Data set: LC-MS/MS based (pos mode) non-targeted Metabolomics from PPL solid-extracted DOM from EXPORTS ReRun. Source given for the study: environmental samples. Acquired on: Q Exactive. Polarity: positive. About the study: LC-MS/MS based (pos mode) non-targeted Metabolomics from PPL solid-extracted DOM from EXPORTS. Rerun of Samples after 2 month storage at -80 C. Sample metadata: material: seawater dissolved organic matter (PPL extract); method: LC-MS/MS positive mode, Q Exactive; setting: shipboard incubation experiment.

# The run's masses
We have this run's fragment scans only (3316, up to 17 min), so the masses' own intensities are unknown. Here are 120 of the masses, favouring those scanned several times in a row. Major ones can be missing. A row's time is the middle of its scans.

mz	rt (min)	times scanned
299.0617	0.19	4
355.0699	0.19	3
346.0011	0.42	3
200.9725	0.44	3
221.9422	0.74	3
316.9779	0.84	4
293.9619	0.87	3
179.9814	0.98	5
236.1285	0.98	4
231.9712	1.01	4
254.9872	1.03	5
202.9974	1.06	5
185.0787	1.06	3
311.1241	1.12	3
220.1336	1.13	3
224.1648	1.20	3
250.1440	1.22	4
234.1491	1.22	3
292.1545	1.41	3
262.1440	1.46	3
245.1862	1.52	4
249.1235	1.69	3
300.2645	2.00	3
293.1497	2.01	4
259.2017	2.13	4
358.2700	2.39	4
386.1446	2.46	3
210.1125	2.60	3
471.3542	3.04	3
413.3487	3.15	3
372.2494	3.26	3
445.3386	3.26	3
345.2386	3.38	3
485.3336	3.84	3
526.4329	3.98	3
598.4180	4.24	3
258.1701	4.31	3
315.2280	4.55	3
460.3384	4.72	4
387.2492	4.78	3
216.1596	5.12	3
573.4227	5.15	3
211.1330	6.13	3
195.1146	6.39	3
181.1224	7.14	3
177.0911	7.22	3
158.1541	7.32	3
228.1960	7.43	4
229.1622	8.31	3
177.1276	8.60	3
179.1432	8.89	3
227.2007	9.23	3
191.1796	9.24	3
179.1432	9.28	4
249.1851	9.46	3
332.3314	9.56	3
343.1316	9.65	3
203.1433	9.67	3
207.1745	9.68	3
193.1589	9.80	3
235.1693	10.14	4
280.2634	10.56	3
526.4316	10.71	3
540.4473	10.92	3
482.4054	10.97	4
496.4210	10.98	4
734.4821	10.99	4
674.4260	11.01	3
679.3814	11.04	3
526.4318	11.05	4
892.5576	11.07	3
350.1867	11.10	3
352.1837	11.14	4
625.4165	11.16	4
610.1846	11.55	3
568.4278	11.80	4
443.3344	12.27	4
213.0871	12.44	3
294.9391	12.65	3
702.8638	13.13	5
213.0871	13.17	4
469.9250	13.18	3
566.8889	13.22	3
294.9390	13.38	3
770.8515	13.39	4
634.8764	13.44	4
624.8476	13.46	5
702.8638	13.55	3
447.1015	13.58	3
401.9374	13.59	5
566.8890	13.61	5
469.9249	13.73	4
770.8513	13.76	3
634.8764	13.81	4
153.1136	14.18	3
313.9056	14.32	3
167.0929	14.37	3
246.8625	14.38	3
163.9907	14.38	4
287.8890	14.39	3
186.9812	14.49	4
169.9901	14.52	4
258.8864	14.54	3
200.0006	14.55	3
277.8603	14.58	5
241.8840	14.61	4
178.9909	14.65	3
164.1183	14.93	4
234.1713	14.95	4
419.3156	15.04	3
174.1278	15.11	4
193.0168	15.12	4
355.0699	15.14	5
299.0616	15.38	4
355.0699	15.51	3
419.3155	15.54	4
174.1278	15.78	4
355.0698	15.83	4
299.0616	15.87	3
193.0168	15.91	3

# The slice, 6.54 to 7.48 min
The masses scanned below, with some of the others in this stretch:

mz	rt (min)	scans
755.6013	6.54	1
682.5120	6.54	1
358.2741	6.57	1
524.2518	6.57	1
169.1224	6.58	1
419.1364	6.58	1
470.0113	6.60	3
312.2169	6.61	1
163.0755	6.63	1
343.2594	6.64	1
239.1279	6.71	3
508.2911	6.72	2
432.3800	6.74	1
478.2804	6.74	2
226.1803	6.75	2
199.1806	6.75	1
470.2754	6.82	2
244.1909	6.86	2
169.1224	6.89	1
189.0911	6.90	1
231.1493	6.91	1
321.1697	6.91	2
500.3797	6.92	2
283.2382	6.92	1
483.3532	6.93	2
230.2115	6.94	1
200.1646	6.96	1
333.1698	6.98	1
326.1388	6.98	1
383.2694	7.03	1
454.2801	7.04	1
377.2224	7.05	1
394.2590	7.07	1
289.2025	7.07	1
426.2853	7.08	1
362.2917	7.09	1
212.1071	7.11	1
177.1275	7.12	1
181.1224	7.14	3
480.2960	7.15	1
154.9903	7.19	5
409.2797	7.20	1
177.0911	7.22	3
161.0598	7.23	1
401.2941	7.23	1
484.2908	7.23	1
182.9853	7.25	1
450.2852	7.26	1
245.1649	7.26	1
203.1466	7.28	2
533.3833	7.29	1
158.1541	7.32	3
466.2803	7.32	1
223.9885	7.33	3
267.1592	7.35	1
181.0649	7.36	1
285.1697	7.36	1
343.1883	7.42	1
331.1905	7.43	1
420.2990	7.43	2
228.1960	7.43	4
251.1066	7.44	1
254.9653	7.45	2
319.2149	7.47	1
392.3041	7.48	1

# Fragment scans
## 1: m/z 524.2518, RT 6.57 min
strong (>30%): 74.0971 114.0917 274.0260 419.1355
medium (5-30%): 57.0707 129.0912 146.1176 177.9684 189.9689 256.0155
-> Small ions: 146.1176 C7H16NO2+, 129.0912 C7H13O2+, 114.0917 C6H12NO+, 74.0971 C4H12N+.

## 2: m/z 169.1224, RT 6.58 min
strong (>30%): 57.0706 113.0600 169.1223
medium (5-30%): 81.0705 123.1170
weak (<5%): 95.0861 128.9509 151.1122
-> Ion C10H17O2+, likely [M+H]+ of C10H16O2; structure open.
Assigned peaks: 169.1223 precursor; 151.1122 C10H15O+ loss of H2O; 123.1170 C9H15+ loss of CH2O2; 113.0600 C6H9O2+ loss of C4H8; 95.0861 C7H11+ loss of C3H6O2; 81.0705 C6H9+ loss of C4H8O2; 57.0706 C4H9+

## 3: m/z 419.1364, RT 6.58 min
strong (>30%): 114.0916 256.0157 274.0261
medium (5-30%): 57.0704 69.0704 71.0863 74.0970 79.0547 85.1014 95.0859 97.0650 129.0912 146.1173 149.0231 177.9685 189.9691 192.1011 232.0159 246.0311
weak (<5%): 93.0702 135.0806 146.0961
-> Small ions: 129.0912 C7H13O2+, 114.0916 C6H12NO+, 97.0650 C6H9O+, 95.0859 C7H11+, 85.1014 C6H13+, 79.0547 C6H7+, 74.0970 C4H12N+, 69.0704 C5H9+, 57.0704 C4H9+.

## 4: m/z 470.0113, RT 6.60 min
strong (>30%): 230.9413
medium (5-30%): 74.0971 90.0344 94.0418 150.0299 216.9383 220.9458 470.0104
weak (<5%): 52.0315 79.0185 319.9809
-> C19H13IN5O2, seen as [M]+. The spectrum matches Iodonitrotetrazolium, O=[N+]([O-])c1ccc(-[n+]2nc(-c3ccccc3)nn2-c2ccc(I)cc2)cc1 (MSI level 2). Stereochemistry is not determined.

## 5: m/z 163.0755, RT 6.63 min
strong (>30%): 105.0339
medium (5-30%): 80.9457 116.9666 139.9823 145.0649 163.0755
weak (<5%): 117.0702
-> Composition C10H11O2+; not identified further.
Assigned peaks: 163.0755 precursor; 145.0649 C10H9O+ loss of H2O; 117.0702 C9H9+ loss of CH2O2; 105.0339 C7H5O+ loss of C3H6O

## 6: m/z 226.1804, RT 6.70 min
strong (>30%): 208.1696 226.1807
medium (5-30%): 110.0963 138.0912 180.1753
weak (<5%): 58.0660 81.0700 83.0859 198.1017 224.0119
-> Ion C13H24NO2+, likely [M+H]+ of C13H23NO2; structure open.
Assigned peaks: 226.1807 precursor; 208.1696 C13H22NO+ loss of H2O; 180.1753 C12H22N+ loss of CH2O2; 138.0912 C8H12NO+ loss of C5H12O; 110.0963 C7H12N+; 83.0859 C6H11+; 81.0700 C6H9+; 58.0660 C3H8N+

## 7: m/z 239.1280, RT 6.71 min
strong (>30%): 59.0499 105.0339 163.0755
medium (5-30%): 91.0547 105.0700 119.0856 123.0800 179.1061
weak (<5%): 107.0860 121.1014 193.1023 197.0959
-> Ion C13H19O4+, likely [M+H]+ of C13H18O4; structure open.
Assigned peaks: 163.0755 C10H11O2+ loss of C3H8O2; 123.0800 C8H11O+; 121.1014 C9H13+; 119.0856 C9H11+; 107.0860 C8H11+; 105.0700 C8H9+; 105.0339 C7H5O+; 91.0547 C7H7+; 59.0499 C3H7O+
Possible structures for C13H18O4 [M+H]+ (probability): 2-[2-(2-methoxyethoxy)ethoxy]-1-phenylethanone, COCCOCCOCC(=O)c1ccccc1 (0.14); 1-(2-hydroxypropoxy)propan-2-yl benzoate, CC(O)COCC(C)OC(=O)c1ccccc1 (0.09); something else (0.77)

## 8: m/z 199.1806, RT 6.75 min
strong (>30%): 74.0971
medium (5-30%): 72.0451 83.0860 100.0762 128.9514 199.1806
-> Ion C11H23N2O+, likely [M+H]+ of C11H22N2O; structure open. Likely class: Organic carbonic acids and derivatives.
Assigned peaks: 199.1806 precursor; 100.0762 C5H10NO+ loss of C6H13N; 83.0860 C6H11+; 74.0971 C4H12N+; 72.0451 C3H6NO+
Possible structures for C11H22N2O [M+H]+ (probability): 3-cyclohexyl-1,1-diethylurea, CCN(CC)C(=O)NC1CCCCC1 (0.20); something else (0.80)

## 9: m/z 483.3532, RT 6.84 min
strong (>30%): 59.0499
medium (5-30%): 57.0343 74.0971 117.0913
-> Neutral formula C24H50O9 ([M+H]+); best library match PPG (8), SMILES CC(O)COC(C)COC(C)COC(C)COC(C)COC(C)COC(C)COC(C)CO.
Assigned peaks: 117.0913 C6H13O2+; 59.0499 C3H7O+; 57.0343 C3H5O+

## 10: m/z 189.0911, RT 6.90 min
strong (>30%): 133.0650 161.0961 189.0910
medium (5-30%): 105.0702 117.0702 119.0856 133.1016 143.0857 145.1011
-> Ion C12H13O2+, likely [M+H]+ of C12H12O2; structure open.
Assigned peaks: 189.0910 precursor; 161.0961 C11H13O+ loss of CO; 145.1011 C11H13+ loss of CO2; 143.0857 C11H11+ loss of CH2O2; 133.1016 C10H13+ loss of C2O2; 133.0650 C9H9O+ loss of C3H4O; 119.0856 C9H11+ loss of C3H2O2; 117.0702 C9H9+ loss of C3H4O2; 105.0702 C8H9+ loss of C4H4O2

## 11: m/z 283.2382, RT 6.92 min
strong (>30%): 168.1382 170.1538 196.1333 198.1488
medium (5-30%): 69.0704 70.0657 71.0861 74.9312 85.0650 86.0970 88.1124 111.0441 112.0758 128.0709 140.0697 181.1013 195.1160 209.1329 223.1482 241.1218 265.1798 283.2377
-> Ion C16H31N2O2+, likely [M+H]+ of C16H30N2O2; structure open.
Assigned peaks: 283.2377 precursor; 198.1488 C11H20NO2+ loss of C5H11N; 196.1333 C11H18NO2+ loss of C5H13N; 170.1538 C10H20NO+; 168.1382 C10H18NO+; 128.0709 C6H10NO2+; 112.0758 C6H10NO+; 111.0441 C6H7O2+; 88.1124 C5H14N+; 86.0970 C5H12N+; 85.0650 C5H9O+; 71.0861 C5H11+; 70.0657 C4H8N+; 69.0704 C5H9+

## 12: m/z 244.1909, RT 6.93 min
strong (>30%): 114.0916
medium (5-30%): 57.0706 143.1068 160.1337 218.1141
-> Ion C13H26NO3+, likely [M+H]+ of C13H25NO3; structure open. Likely class: Fatty Acyls.
Assigned peaks: 160.1337 C8H18NO2+ loss of C5H8O; 143.1068 C8H15O2+; 114.0916 C6H12NO+; 57.0706 C4H9+

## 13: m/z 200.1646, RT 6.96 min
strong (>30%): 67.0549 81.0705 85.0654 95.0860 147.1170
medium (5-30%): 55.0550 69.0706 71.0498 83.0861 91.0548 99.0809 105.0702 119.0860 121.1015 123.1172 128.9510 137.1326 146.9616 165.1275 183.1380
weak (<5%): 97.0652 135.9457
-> Composition C11H22NO2+; not identified further.
Assigned peaks: 183.1380 C11H19O2+ loss of NH3; 165.1275 C11H17O+ loss of H2O + NH3; 147.1170 C11H15+ loss of 2 H2O + NH3; 137.1326 C10H17+ loss of CH5NO2; 123.1172 C9H15+ loss of C2H7NO2; 121.1015 C9H13+; 119.0860 C9H11+; 105.0702 C8H9+; 99.0809 C6H11O+; 97.0652 C6H9O+; 95.0860 C7H11+; 91.0548 C7H7+; 85.0654 C5H9O+; 83.0861 C6H11+; 81.0705 C6H9+; 71.0498 C4H7O+; 69.0706 C5H9+; 67.0549 C5H7+; 55.0550 C4H7+

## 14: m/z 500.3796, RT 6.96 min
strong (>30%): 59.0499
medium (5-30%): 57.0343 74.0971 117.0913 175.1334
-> Appears at about the same time as scan 9, and the two masses fit one molecule, C24H50O9, as [M+H]+ there and [M+NH4]+ here. That would make the ion C24H54NO9+.
Assigned peaks: 175.1334 C9H19O3+; 117.0913 C6H13O2+; 59.0499 C3H7O+; 57.0343 C3H5O+

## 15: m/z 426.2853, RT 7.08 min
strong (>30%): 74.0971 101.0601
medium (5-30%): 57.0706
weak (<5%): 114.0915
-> Best ion formula, uncertain: C23H40NO6+.
Assigned peaks: 114.0915 C6H12NO+; 101.0601 C5H9O2+; 74.0971 C4H12N+; 57.0706 C4H9+

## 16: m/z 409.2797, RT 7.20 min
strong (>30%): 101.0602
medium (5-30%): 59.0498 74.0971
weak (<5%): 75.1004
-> Best ion formula, uncertain: C20H41O8+.
Assigned peaks: 101.0602 C5H9O2+; 59.0498 C3H7O+

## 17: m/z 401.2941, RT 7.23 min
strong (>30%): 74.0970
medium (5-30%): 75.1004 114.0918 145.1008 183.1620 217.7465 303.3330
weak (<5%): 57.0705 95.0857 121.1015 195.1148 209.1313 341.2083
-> Small ions: 114.0918 C6H12NO+, 74.0970 C4H12N+.

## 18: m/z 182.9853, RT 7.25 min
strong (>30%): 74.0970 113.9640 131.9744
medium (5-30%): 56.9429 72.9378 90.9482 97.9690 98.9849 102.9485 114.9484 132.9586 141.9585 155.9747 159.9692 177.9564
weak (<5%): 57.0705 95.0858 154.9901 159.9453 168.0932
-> Likely inorganic or metal-containing ion.

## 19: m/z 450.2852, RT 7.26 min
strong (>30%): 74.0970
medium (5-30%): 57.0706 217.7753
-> Ranked ion formulas (unconfirmed): C25H40NO6+, score 0.59. If C25H40NO6+: peaks explained: 74.0970 C4H12N+, 57.0706 C4H9+.

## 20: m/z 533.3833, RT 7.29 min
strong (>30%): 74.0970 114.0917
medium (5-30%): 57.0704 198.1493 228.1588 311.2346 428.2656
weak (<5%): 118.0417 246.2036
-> Small ions: 114.0917 C6H12NO+, 74.0970 C4H12N+, 57.0704 C4H9+.

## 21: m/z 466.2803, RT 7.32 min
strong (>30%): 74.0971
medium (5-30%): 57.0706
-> Ranked ion formulas (unconfirmed): C25H40NO7+, score 0.61. If C25H40NO7+: assigned product ions: 74.0971 C4H12N+, 57.0706 C4H9+.

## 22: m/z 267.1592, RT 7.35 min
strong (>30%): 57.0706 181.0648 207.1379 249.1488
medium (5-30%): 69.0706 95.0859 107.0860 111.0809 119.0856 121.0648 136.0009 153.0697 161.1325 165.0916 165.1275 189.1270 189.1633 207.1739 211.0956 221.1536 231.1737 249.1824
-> Ion C15H23O4+, likely [M+H]+ of C15H22O4; structure open.
Assigned peaks: 249.1488 C15H21O3+ loss of H2O; 221.1536 C14H21O2+ loss of CH2O2; 207.1379 C13H19O2+ loss of C2H4O2; 165.1275 C11H17O+; 165.0916 C10H13O2+; 161.1325 C12H17+; 153.0697 C12H9+; 121.0648 C8H9O+; 119.0856 C9H11+; 111.0809 C7H11O+; 107.0860 C8H11+; 95.0859 C7H11+; 69.0706 C5H9+; 57.0706 C4H9+

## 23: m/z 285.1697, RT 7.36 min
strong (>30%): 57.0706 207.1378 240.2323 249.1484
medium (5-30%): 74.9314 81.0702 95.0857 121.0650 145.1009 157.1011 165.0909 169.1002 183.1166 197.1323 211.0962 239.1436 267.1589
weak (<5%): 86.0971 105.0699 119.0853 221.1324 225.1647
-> Ion C15H25O5+, likely [M+H]+ of C15H24O5; structure open.
Assigned peaks: 249.1484 C15H21O3+ loss of 2 H2O; 211.0962 C11H15O4+ loss of C4H10O; 207.1378 C13H19O2+ loss of C2H6O3; 183.1166 C14H15+; 165.0909 C10H13O2+; 157.1011 C12H13+; 145.1009 C11H13+; 121.0650 C8H9O+; 119.0853 C9H11+; 105.0699 C8H9+; 95.0857 C7H11+; 81.0702 C6H9+; 57.0706 C4H9+

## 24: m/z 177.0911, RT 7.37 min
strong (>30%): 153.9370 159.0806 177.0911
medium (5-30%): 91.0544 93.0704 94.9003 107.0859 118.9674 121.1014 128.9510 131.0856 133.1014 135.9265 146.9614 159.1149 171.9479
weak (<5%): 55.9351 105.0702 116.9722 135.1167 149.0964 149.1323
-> Ion C11H13O2+, likely [M+H]+ of C11H12O2; structure open.

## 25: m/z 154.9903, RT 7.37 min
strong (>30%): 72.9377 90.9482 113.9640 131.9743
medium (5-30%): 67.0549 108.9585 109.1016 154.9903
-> Likely inorganic or metal-containing ion.

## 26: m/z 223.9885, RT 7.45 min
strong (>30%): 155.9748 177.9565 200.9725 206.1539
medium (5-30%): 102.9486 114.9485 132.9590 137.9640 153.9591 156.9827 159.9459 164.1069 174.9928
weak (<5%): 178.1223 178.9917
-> Likely inorganic or metal-containing ion.

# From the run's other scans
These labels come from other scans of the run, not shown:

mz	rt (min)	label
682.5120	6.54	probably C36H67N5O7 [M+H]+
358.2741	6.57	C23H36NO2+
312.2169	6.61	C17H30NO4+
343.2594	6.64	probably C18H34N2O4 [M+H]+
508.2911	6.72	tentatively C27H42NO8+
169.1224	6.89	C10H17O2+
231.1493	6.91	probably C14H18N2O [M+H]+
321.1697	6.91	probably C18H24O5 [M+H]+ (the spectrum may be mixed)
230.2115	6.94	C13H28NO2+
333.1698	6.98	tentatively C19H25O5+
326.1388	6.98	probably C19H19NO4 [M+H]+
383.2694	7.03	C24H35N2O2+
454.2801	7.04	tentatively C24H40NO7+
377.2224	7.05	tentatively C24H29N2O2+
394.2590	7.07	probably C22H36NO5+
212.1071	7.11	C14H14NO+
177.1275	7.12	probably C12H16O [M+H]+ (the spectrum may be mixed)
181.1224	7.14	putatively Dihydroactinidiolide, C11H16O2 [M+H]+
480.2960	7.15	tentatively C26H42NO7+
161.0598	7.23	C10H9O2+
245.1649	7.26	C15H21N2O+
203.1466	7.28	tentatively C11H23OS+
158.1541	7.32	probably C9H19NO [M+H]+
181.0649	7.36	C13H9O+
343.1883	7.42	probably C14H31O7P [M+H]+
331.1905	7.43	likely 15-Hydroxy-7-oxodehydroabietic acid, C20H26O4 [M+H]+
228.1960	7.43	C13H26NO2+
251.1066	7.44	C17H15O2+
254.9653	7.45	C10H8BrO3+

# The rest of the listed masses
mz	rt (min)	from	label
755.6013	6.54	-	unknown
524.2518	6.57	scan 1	unknown
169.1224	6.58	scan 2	probably C10H16O2 [M+H]+
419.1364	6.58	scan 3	unknown
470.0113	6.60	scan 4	putatively Iodonitrotetrazolium, C19H13IN5O2 [M]+
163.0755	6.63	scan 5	C10H11O2+
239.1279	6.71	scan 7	probably C13H18O4 [M+H]+
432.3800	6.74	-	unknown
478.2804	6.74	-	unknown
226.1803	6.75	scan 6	probably C13H23NO2 [M+H]+
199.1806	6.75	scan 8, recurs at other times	probably C11H22N2O [M+H]+ (perhaps background, or a peak's tail)
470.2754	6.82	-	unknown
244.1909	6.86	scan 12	probably C13H25NO3 [M+H]+
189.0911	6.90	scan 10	probably C12H12O2 [M+H]+
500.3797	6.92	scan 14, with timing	probably [M+NH4]+ of the molecule that gives 483.3532 (putatively PPG (8)), usually a lab contaminant
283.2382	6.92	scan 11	probably C16H30N2O2 [M+H]+
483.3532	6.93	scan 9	putatively PPG (8), C24H50O9 [M+H]+, usually a lab contaminant
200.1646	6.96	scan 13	C11H22NO2+
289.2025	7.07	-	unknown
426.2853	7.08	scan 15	tentatively C23H40NO6+
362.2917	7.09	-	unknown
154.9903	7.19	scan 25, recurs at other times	probably an inorganic or metal-containing ion (perhaps background, or a peak's tail)
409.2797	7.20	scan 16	tentatively C20H41O8+
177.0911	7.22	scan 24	probably C11H12O2 [M+H]+
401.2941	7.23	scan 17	unknown
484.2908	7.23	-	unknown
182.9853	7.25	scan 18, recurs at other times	probably an inorganic or metal-containing ion (perhaps background, or a peak's tail)
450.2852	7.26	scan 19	unknown
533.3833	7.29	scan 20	unknown
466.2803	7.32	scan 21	unknown
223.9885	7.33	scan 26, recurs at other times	probably an inorganic or metal-containing ion (perhaps background, or a peak's tail)
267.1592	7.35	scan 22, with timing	probably [M+H-H2O]+ of the molecule that gives 285.1697 (C15H24O5)
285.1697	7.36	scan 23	probably C15H24O5 [M+H]+
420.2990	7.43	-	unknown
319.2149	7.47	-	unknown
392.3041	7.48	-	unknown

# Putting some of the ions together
- At 6.93 min, 2 masses probably come from one molecule, putatively PPG (8) (C24H50O9), usually a lab contaminant: 483.3532 [M+H]+ and 500.3797 [M+NH4]+.
- At 7.36 min, 2 masses probably come from one molecule, C15H24O5: 285.1697 [M+H]+ and 267.1592 [M+H-H2O]+.